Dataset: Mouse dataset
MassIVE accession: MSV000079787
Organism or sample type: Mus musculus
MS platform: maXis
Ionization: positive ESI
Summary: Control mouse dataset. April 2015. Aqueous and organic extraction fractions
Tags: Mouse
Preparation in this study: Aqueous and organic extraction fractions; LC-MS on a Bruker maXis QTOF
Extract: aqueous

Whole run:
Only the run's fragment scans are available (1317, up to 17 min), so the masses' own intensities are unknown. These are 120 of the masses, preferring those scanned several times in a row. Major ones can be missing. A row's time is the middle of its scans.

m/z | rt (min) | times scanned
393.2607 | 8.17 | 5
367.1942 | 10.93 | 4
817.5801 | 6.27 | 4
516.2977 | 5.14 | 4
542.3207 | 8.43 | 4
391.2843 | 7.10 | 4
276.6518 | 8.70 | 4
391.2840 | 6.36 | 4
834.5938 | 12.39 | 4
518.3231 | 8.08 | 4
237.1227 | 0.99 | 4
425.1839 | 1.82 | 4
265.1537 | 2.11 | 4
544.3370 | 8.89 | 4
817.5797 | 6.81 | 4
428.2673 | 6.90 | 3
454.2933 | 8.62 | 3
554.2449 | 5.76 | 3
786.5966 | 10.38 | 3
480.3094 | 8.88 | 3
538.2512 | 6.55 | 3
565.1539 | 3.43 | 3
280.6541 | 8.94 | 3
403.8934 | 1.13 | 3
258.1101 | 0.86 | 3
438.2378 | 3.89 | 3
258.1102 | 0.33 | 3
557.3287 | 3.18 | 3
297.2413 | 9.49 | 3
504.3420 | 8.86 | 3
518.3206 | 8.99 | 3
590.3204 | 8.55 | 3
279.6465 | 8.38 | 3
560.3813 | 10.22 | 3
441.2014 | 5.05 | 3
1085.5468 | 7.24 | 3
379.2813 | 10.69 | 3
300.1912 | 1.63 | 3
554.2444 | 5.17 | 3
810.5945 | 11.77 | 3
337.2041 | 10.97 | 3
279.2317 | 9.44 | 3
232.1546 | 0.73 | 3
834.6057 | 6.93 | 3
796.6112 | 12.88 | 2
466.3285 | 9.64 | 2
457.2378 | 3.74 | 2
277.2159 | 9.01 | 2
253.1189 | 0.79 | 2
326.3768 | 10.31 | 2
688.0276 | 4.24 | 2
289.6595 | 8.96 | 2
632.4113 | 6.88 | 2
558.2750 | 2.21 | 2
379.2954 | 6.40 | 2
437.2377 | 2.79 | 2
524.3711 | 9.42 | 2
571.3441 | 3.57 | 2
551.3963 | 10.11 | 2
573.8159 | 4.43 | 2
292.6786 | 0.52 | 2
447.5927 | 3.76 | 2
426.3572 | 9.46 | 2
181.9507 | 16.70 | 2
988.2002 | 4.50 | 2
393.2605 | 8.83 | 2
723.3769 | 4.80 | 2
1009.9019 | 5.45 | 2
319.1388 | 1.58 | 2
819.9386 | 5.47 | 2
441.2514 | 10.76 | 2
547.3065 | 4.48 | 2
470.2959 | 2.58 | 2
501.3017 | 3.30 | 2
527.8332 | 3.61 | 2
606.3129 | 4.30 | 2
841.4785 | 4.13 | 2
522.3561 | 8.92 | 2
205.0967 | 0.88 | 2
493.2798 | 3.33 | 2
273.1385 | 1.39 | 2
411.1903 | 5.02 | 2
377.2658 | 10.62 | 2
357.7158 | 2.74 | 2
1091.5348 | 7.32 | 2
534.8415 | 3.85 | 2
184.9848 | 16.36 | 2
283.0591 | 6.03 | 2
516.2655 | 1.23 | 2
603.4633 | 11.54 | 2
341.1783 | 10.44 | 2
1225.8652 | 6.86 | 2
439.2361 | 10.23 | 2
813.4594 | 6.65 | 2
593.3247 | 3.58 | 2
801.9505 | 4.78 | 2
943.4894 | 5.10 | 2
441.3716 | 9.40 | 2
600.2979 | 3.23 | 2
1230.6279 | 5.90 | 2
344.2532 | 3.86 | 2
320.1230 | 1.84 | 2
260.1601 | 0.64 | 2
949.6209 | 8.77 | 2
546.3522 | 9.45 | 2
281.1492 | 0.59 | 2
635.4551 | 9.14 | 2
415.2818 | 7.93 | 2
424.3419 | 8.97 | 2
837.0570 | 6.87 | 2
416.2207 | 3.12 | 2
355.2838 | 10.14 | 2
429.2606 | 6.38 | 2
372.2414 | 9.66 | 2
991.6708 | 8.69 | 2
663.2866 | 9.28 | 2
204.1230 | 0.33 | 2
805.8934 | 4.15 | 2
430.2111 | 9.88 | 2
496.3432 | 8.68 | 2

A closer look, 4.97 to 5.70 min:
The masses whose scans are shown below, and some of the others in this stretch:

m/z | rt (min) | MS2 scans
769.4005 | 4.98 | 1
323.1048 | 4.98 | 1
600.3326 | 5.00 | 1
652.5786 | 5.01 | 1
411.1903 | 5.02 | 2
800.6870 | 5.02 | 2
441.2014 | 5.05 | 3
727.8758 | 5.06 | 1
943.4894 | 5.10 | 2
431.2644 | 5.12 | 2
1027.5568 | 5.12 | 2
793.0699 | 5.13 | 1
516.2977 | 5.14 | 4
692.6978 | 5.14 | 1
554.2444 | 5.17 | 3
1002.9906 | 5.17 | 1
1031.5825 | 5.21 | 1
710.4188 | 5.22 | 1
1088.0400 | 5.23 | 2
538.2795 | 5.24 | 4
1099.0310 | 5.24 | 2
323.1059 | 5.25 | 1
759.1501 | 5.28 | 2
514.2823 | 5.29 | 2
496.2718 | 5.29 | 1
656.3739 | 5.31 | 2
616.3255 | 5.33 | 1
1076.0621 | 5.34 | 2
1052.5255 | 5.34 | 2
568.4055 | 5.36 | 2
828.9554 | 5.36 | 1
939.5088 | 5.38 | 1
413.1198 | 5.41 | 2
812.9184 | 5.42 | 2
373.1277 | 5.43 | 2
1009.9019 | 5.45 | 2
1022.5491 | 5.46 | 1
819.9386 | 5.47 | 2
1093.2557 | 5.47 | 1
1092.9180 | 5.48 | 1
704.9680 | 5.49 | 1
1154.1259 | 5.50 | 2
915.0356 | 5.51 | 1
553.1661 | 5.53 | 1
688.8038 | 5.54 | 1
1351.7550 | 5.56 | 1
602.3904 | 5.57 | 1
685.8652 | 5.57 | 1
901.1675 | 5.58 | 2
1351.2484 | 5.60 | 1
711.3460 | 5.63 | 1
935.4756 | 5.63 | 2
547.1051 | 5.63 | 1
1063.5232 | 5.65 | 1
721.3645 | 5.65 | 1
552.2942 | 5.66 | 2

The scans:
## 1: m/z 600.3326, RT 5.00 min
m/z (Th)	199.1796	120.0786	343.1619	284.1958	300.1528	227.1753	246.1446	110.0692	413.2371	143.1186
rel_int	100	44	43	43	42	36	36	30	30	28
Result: Small ions: 143.1186 C7H15N2O+. No confident formula. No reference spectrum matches.

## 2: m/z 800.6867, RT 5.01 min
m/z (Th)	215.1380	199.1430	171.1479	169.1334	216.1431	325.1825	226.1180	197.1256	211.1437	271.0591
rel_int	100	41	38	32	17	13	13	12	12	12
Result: No confident formula. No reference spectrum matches.

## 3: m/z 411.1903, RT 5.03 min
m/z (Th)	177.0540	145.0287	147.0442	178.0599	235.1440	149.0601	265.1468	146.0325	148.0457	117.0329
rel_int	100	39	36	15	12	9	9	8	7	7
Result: [M+H]+ of C23H26N2O5, probably COc1cc(C=CC(=O)NCCCCNC(=O)C=Cc2ccc(O)cc2)ccc1O. Estimated probability 0.75. Class: Cinnamic acids and derivatives.
Assigned peaks: 117.0329 C8H5O+; 145.0287 C9H5O2+; 147.0442 C9H7O2+ coumaroyl acylium; 149.0601 C9H9O2+; 177.0540 C10H9O3+ feruloyl acylium; 235.1440 C13H19N2O2+ (*NCCCCNC(=O)C=Cc1ccc(O)cc1)
Candidates for C23H26N2O5 [M+H]+, with the chance of each: COc1cc(C=CC(=O)NCCCCNC(=O)C=Cc2ccc(O)cc2)ccc1O: 0.75; not listed: 0.25

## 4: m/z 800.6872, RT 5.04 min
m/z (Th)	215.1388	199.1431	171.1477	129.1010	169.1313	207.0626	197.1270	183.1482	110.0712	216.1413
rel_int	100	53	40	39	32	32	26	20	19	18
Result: No confident formula. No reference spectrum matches.

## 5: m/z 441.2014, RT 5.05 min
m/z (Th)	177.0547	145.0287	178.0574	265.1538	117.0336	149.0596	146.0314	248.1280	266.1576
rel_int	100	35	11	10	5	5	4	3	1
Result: [M+H]+ of Diferuloyl putrescine (C24H28N2O6); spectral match. COc1cc(C=CC(=O)NCCCCNC(=O)C=Cc2ccc(O)c(OC)c2)ccc1O. Class: Benzenoids > Phenols.
Assigned peaks: 117.0336 C8H5O+; 145.0287 C9H5O2+; 149.0596 C9H9O2+ (*C=Cc1ccc(O)c(OC)c1); 177.0547 C10H9O3+ feruloyl acylium; 248.1280 C14H18NO3+ (*CCCCNC(=O)C=Cc1ccc(O)c(OC)c1); 265.1538 C14H21N2O3+ (*NCCCCNC(=O)C=Cc1ccc(O)c(OC)c1)

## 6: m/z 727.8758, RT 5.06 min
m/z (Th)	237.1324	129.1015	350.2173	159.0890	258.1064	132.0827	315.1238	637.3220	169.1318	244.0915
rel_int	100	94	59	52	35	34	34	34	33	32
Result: No confident formula. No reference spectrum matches.

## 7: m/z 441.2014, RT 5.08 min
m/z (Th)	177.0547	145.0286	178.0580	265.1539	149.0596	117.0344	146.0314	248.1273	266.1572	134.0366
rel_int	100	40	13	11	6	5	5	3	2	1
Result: Level 2: Diferuloyl putrescine | C24H28N2O6 | [M+H]+ | COc1cc(C=CC(=O)NCCCCNC(=O)C=Cc2ccc(O)c(OC)c2)ccc1O. Class: Benzenoids / Phenols.
Assigned peaks: 145.0286 C9H5O2+; 149.0596 C9H9O2+ (*C=Cc1ccc(O)c(OC)c1); 177.0547 C10H9O3+ feruloyl acylium; 248.1273 C14H18NO3+ (*CCCCNC(=O)C=Cc1ccc(O)c(OC)c1); 265.1539 C14H21N2O3+ (*NCCCCNC(=O)C=Cc1ccc(O)c(OC)c1)

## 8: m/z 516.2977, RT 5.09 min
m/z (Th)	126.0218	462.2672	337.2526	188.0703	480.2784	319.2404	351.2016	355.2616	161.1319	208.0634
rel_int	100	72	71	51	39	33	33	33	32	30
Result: [M+H]+ of C26H45NO7S. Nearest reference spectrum taurohyocholic acid, O=S(=O)(O)CCNC(=O)CCC(C)C1CCC2C3C(O)C(O)C4CC(O)CCC4(C)C3CCC12C; the fit is partial, so an isomer is as likely. Belongs to Steroids and steroid derivatives.
Assigned peaks: 126.0218 C2H8NO3S+; 161.1319 C12H17+; 208.0634 C7H14NO4S+; 319.2404 C24H31+; 337.2526 C24H33O+; 355.2616 C24H35O2+; 462.2672 C26H40NO4S+ loss of 3 H2O; 480.2784 C26H42NO5S+ loss of 2 H2O

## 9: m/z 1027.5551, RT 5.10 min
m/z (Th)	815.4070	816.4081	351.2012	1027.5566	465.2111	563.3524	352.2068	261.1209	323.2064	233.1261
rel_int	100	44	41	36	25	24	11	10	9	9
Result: Ion formula probably C52H87N2O14S2+. Another ion of the same compound would help confirm this. Estimated probability 0.78.
Assigned peaks: 815.4070 C41H67O12S2+; 1027.5566 precursor

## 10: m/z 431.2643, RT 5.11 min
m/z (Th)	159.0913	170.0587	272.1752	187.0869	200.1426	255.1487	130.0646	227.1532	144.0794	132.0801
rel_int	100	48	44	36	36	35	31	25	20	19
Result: Tentatively CCC(C)C(NC(=O)C(N)Cc1c[nH]c2ccccc12)C(=O)NC(CC(C)C)C(=O)O or a related isomer (C23H34N4O4, [M+H]+). Estimated probability 0.52.
Assigned peaks: 130.0646 C9H8N+; 132.0801 C9H10N+; 159.0913 C10H11N2+; 187.0869 C11H11N2O+; 200.1426 C14H18N+; 227.1532 C15H19N2+; 255.1487 C16H19N2O+ loss of C7H16N2O3; 272.1752 C16H22N3O+ loss of C7H13NO3
Candidates for C23H34N4O4 [M+H]+, with the chance of each: CCC(C)C(NC(=O)C(N)Cc1c[nH]c2ccccc12)C(=O)NC(CC(C)C)C(=O)O: 0.13; CCC(C)C(NC(=O)C(CC(C)C)NC(=O)C(N)Cc1c[nH]c2ccccc12)C(=O)O: 0.11; CCC(C)C(NC(=O)C(NC(=O)C(N)Cc1c[nH]c2ccccc12)C(C)CC)C(=O)O: 0.09; CC(C)CC(NC(=O)C(CC(C)C)NC(=O)C(N)Cc1c[nH]c2ccccc12)C(=O)O: 0.09; not listed: 0.58

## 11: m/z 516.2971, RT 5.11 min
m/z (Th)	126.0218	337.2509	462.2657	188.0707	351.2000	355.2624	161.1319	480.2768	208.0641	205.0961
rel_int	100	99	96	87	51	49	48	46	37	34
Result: C26H45NO7S, [M+H]+: taurohyocholic acid or an isomer (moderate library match). CC(CCC(=O)NCCS(=O)(=O)O)C1CCC2C3C(O)C(O)C4CC(O)CCC4(C)C3CCC12C. (Steroids and steroid derivatives).
Assigned peaks: 126.0218 C2H8NO3S+; 161.1319 C12H17+; 208.0641 C7H14NO4S+; 337.2509 C24H33O+; 355.2624 C24H35O2+; 462.2657 C26H40NO4S+ loss of 3 H2O; 480.2768 C26H42NO5S+ loss of 2 H2O

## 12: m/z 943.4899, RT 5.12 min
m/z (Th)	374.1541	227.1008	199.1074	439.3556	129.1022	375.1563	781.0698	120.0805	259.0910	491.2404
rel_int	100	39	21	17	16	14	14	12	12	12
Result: No confident formula. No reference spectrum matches.

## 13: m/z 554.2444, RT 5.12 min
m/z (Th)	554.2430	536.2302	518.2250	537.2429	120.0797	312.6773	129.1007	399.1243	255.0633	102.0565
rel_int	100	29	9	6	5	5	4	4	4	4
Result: Precursor loses 2 H2O to 518.2250. No confident formula. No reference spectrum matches.

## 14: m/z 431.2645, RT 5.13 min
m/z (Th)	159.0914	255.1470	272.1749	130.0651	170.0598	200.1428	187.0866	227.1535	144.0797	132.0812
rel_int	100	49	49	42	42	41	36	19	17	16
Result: Tentatively CCC(C)C(NC(=O)C(N)Cc1c[nH]c2ccccc12)C(=O)NC(CC(C)C)C(=O)O or a related isomer (C23H34N4O4, [M+H]+). Estimated probability 0.52.
Assigned peaks: 130.0651 C9H8N+; 132.0812 C9H10N+; 144.0797 C10H10N+; 159.0914 C10H11N2+; 170.0598 C11H8NO+; 187.0866 C11H11N2O+; 200.1428 C14H18N+; 227.1535 C15H19N2+; 255.1470 C13H21NO4+•; 272.1749 C16H22N3O+ loss of C7H13NO3
Candidates for C23H34N4O4 [M+H]+, with the chance of each: CCC(C)C(NC(=O)C(N)Cc1c[nH]c2ccccc12)C(=O)NC(CC(C)C)C(=O)O: 0.13; CCC(C)C(NC(=O)C(CC(C)C)NC(=O)C(N)Cc1c[nH]c2ccccc12)C(=O)O: 0.11; CCC(C)C(NC(=O)C(NC(=O)C(N)Cc1c[nH]c2ccccc12)C(C)CC)C(=O)O: 0.09; CC(C)CC(NC(=O)C(CC(C)C)NC(=O)C(N)Cc1c[nH]c2ccccc12)C(=O)O: 0.09; not listed: 0.58

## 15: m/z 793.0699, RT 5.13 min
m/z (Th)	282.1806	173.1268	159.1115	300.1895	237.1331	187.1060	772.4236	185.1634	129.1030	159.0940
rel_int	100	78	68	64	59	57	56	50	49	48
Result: No confident formula. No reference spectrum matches.

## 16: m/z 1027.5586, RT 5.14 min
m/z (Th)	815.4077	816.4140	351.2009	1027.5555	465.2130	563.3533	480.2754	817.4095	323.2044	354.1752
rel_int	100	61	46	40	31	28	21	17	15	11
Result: Ion formula probably C52H87N2O14S2+. Another ion of the same compound would help confirm this. Estimated probability 0.78.
Assigned peaks: 815.4077 C41H67O12S2+; 1027.5555 precursor

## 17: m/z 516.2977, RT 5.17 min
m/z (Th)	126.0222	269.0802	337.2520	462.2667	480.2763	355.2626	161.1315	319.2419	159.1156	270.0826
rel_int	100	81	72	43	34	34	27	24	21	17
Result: C26H46NO7S+; most likely C26H45NO7S as [M+H]+. No structure assigned. Estimated probability 0.96. Class: Steroids and steroid derivatives.
Assigned peaks: 126.0222 C2H8NO3S+; 159.1156 C12H15+; 161.1315 C12H17+; 269.0802 C16H13O4+; 319.2419 C24H31+; 337.2520 C24H33O+; 355.2626 C24H35O2+; 462.2667 C26H40NO4S+ loss of 3 H2O; 480.2763 C26H42NO5S+ loss of 2 H2O

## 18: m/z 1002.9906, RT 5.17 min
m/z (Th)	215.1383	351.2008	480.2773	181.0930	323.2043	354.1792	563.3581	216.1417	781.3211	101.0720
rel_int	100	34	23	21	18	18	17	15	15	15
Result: No confident formula. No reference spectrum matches.

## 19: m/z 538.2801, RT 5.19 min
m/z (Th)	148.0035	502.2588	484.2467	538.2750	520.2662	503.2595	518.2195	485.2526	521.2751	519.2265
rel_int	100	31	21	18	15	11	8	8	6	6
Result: C26H45NNaO7S+; most likely C26H45NO7S as [M+Na]+. No structure assigned. Estimated probability 0.97. Class: Steroids and steroid derivatives.
Assigned peaks: 520.2662 C26H43NNaO6S+ loss of H2O; 538.2750 precursor

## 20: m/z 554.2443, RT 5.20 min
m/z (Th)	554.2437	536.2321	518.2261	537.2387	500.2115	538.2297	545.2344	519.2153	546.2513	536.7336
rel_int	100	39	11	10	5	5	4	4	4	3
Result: Precursor loses H2O to 536.2321, 3 H2O to 500.2115. No confident formula. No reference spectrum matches.

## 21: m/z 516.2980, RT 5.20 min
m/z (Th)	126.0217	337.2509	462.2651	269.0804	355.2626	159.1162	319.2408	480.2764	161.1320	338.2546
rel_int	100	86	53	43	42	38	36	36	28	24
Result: C26H46NO7S+; most likely C26H45NO7S as [M+H]+. No structure assigned. Estimated probability 0.96. Class: Steroids and steroid derivatives.
Assigned peaks: 126.0217 C2H8NO3S+; 159.1162 C12H15+; 161.1320 C12H17+; 269.0804 C16H13O4+; 319.2408 C24H31+; 337.2509 C24H33O+; 355.2626 C24H35O2+; 462.2651 C26H40NO4S+ loss of 3 H2O; 480.2764 C26H42NO5S+ loss of 2 H2O

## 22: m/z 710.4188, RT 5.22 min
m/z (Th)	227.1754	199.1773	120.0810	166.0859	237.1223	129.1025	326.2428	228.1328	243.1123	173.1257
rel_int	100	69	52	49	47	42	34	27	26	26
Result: No confident formula. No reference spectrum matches.

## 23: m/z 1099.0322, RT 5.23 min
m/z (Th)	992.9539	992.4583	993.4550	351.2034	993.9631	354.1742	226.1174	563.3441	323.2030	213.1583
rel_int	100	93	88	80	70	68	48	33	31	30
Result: No confident formula. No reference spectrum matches.

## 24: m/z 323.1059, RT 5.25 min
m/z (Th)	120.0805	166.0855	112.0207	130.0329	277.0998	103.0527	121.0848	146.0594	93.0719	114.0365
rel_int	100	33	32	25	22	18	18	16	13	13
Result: Ion formula probably C15H19N2O4S+. Estimated probability 0.56.
Assigned peaks: 112.0207 C5H6NS+; 114.0365 C5H8NS+; 130.0329 C5H8NOS+ loss of C10H11NO3; 146.0594 C9H8NO+ loss of C6H11NO3S; 166.0855 C9H12NO2+ loss of C6H7NO2S; 277.0998 C14H17N2O2S+ loss of CH2O2

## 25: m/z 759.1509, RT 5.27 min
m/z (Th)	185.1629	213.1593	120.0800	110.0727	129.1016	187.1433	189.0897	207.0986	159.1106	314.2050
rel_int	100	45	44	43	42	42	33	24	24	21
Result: No confident formula. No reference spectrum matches.

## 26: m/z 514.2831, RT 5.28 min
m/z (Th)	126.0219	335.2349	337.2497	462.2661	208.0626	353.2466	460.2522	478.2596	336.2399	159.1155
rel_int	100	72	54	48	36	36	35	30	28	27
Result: Ion formula probably C26H44NO7S+. Estimated probability 0.88. Class: Steroids and steroid derivatives.
Assigned peaks: 126.0219 C2H8NO3S+; 159.1155 C12H15+; 208.0626 C7H14NO4S+; 335.2349 C24H31O+; 353.2466 C24H33O2+; 460.2522 C26H38NO4S+ loss of 3 H2O; 478.2596 C26H40NO5S+ loss of 2 H2O

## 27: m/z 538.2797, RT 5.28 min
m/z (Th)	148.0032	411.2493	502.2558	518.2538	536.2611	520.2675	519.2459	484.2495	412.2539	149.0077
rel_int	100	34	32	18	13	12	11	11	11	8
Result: C26H45NNaO7S+; most likely C26H45NO7S as [M+Na]+. No structure assigned. Estimated probability 0.93. Class: Steroids and steroid derivatives.
Assigned peaks: 520.2675 C26H43NNaO6S+ loss of H2O
Candidates for C26H45NO7S [M+Na]+, with the chance of each: taurohyocholic acid, CC(CCC(=O)NCCS(=O)(=O)O)C1CCC2C3C(O)C(O)C4CC(O)CCC4(C)C3CCC12C: 0.16; Taurocholic acid, CC(CCC(=O)NCCS(=O)(=O)O)C1CCC2C3C(O)CC4CC(O)CCC4(C)C3CC(O)C12C: 0.12; CC(CCC(=O)NCCS(=O)(=O)O)C1CCC2C3CC(O)C4CC(O)CCC4(C)C3CC(O)C12C: 0.04; CC(CCC(=O)NCCS(=O)(=O)O)C1CCC2C3C(O)CC4CC(O)CCC4(C)C3C(O)CC12C: 0.03; not listed: 0.65

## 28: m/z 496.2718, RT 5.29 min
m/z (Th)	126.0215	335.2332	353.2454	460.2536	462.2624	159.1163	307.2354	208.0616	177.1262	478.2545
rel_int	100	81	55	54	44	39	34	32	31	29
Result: The ion is C26H42NO6S+. Estimated probability 0.98. Class: Steroids and steroid derivatives.
Assigned peaks: 126.0215 C2H8NO3S+; 159.1163 C12H15+; 177.1262 C12H17O+; 353.2454 C24H33O2+; 460.2536 C26H38NO4S+ loss of 2 H2O

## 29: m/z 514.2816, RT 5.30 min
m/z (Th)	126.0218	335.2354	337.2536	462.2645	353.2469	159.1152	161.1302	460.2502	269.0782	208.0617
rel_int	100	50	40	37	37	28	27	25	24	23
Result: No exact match. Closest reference: taurohyocholic acid, CC(CCC(=O)NCCS(=O)(=O)O)C1CCC2C3C(O)C(O)C4CC(O)CCC4(C)C3CCC12C ([M+H-H2O]+ 498.2884), shifted by +15.9949 (+O). That gives C26H44NO7S+. Treat the relationship as a lead only.
Assigned peaks: 126.0218 C2H8NO3S+; 335.2354 C24H31O+; 353.2469 C24H33O2+

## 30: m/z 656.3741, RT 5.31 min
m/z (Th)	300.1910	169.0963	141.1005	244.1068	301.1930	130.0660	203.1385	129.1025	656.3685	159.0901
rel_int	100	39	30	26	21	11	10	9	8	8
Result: No confident formula. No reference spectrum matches.

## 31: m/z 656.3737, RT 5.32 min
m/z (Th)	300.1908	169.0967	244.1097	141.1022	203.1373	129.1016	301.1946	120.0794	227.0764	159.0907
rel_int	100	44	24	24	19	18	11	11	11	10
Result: Small ions: 159.0907 C10H11N2+. No confident formula. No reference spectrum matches.

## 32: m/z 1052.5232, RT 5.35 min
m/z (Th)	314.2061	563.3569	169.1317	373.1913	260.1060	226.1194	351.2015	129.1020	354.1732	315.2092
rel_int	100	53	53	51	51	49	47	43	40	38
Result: Ion formula probably C52H87KNO14S2+. Another ion of the same compound would help confirm this. Estimated probability 0.79.
Assigned peaks: 226.1194 C10H21KNO2+; 314.2061 C21H30S+•; 373.1913 C24H30KO+

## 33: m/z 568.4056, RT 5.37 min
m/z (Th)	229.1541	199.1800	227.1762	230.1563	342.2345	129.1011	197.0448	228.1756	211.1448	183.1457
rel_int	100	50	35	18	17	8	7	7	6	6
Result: C29H54N5O6+; most likely C29H53N5O6 as [M+H]+. No structure assigned. Estimated probability 0.92.
Assigned peaks: 199.1800 C11H23N2O+; 211.1448 C11H19N2O2+; 227.1762 C12H23N2O2+; 228.1756 C16H22N+; 229.1541 C11H21N2O3+; 342.2345 C12H32N5O6+

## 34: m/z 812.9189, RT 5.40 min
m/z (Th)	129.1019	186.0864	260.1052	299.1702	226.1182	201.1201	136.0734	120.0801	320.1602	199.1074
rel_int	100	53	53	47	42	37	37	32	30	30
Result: No confident formula. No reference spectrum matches.

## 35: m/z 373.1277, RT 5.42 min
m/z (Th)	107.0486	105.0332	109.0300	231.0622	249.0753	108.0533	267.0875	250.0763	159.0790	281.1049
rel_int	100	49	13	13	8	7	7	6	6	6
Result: The ion is C20H21O7+. Estimated probability 1.00.
Assigned peaks: 105.0332 C7H5O+; 107.0486 C7H7O+; 249.0753 C13H13O5+ loss of C7H8O2; 267.0875 C13H15O6+ loss of C7H6O

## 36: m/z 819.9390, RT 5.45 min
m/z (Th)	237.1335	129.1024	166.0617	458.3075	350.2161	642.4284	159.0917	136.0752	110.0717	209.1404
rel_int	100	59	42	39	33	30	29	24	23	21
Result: No confident formula. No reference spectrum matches.

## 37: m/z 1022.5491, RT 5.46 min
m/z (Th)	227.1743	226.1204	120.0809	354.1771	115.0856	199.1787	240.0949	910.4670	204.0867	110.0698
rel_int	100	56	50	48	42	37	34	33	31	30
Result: Small ions: 115.0856 C5H11N2O+. No confident formula. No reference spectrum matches.

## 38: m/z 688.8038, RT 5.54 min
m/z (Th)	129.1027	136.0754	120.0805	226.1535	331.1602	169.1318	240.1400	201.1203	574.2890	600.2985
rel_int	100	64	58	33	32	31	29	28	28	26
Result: No confident formula. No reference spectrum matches.

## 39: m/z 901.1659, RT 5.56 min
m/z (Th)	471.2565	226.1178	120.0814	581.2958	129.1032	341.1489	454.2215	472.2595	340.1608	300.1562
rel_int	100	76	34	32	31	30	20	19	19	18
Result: No confident formula. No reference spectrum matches.

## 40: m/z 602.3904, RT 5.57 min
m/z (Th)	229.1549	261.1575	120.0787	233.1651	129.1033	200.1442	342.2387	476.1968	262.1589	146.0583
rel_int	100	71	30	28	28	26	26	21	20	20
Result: No confident formula. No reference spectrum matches.

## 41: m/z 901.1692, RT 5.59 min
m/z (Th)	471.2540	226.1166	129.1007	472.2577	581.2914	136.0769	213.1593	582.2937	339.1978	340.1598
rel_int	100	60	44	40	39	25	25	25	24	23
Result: No confident formula. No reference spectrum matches.

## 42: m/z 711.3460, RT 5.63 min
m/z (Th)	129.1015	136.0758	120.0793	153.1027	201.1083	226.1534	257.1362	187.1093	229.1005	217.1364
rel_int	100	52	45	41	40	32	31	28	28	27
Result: Small ions: 153.1027 C8H13N2O+, 136.0758 C8H10NO+. Commonly read as 136.0758 (tyrosine immonium), though other structures fit. No confident formula. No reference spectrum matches.

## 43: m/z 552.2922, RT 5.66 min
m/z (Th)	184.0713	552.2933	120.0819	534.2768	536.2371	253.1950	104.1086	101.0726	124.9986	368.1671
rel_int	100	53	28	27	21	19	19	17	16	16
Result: No confident formula. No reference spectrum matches.

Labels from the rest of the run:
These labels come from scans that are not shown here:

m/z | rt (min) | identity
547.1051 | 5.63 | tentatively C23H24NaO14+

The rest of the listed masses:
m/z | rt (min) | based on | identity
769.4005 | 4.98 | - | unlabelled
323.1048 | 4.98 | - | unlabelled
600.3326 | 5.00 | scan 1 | unlabelled
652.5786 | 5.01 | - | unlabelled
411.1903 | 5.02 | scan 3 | likely COc1cc(C=CC(=O)NCCCCNC(=O)C=Cc2ccc(O)cc2)ccc1O, C23H26N2O5 [M+H]+
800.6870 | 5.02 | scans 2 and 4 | unlabelled
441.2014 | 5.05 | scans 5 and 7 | putatively Diferuloyl putrescine, C24H28N2O6 [M+H]+
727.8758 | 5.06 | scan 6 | unlabelled
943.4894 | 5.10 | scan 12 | unlabelled
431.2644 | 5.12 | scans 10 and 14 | tentatively CCC(C)C(NC(=O)C(N)Cc1c[nH]c2ccccc12)C(=O)NC(CC(C)C)C(=O)O or an isomer, C23H34N4O4 [M+H]+
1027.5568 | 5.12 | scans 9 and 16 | tentatively C52H87N2O14S2+
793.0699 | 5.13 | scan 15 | unlabelled
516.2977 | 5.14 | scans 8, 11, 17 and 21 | tentatively taurohyocholic acid or an isomer, C26H45NO7S [M+H]+
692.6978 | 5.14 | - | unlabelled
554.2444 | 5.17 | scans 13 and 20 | unlabelled
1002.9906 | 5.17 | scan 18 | unlabelled
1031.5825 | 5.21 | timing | probably [2M+H]+ of the molecule that gives 516.2977 (tentatively taurohyocholic acid or an isomer)
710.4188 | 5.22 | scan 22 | unlabelled
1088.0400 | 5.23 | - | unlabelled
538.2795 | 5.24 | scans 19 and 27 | probably C26H45NO7S [M+Na]+
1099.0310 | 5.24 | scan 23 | unlabelled
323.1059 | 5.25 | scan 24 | tentatively C15H19N2O4S+
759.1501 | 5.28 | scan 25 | unlabelled
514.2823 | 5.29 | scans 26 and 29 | tentatively C26H44NO7S+
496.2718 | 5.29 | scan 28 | C26H42NO6S+
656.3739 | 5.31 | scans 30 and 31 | unlabelled
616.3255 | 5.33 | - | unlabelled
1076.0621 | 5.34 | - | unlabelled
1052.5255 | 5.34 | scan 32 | tentatively C52H87KNO14S2+
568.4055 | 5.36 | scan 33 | probably C29H53N5O6 [M+H]+
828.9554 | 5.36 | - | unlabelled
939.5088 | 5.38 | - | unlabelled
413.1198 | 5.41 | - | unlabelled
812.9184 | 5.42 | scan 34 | unlabelled
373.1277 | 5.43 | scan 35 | C20H21O7+
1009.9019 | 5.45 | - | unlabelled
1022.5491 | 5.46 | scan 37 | unlabelled
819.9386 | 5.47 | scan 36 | unlabelled
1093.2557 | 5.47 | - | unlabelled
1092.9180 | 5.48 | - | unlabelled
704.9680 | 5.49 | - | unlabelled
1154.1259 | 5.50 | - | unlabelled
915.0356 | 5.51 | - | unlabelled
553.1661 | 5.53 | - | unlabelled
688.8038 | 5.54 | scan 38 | unlabelled
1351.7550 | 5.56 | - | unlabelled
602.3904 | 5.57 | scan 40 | unlabelled
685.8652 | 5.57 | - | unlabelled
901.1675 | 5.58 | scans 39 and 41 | unlabelled
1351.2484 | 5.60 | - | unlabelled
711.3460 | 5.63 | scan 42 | unlabelled
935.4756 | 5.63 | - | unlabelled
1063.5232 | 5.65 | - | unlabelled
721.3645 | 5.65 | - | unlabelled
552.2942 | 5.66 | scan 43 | unlabelled

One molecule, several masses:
- At 5.14 min, 2 masses probably come from one molecule, tentatively taurohyocholic acid or an isomer (C26H45NO7S): 516.2977 [M+H]+ and 1031.5825 [2M+H]+.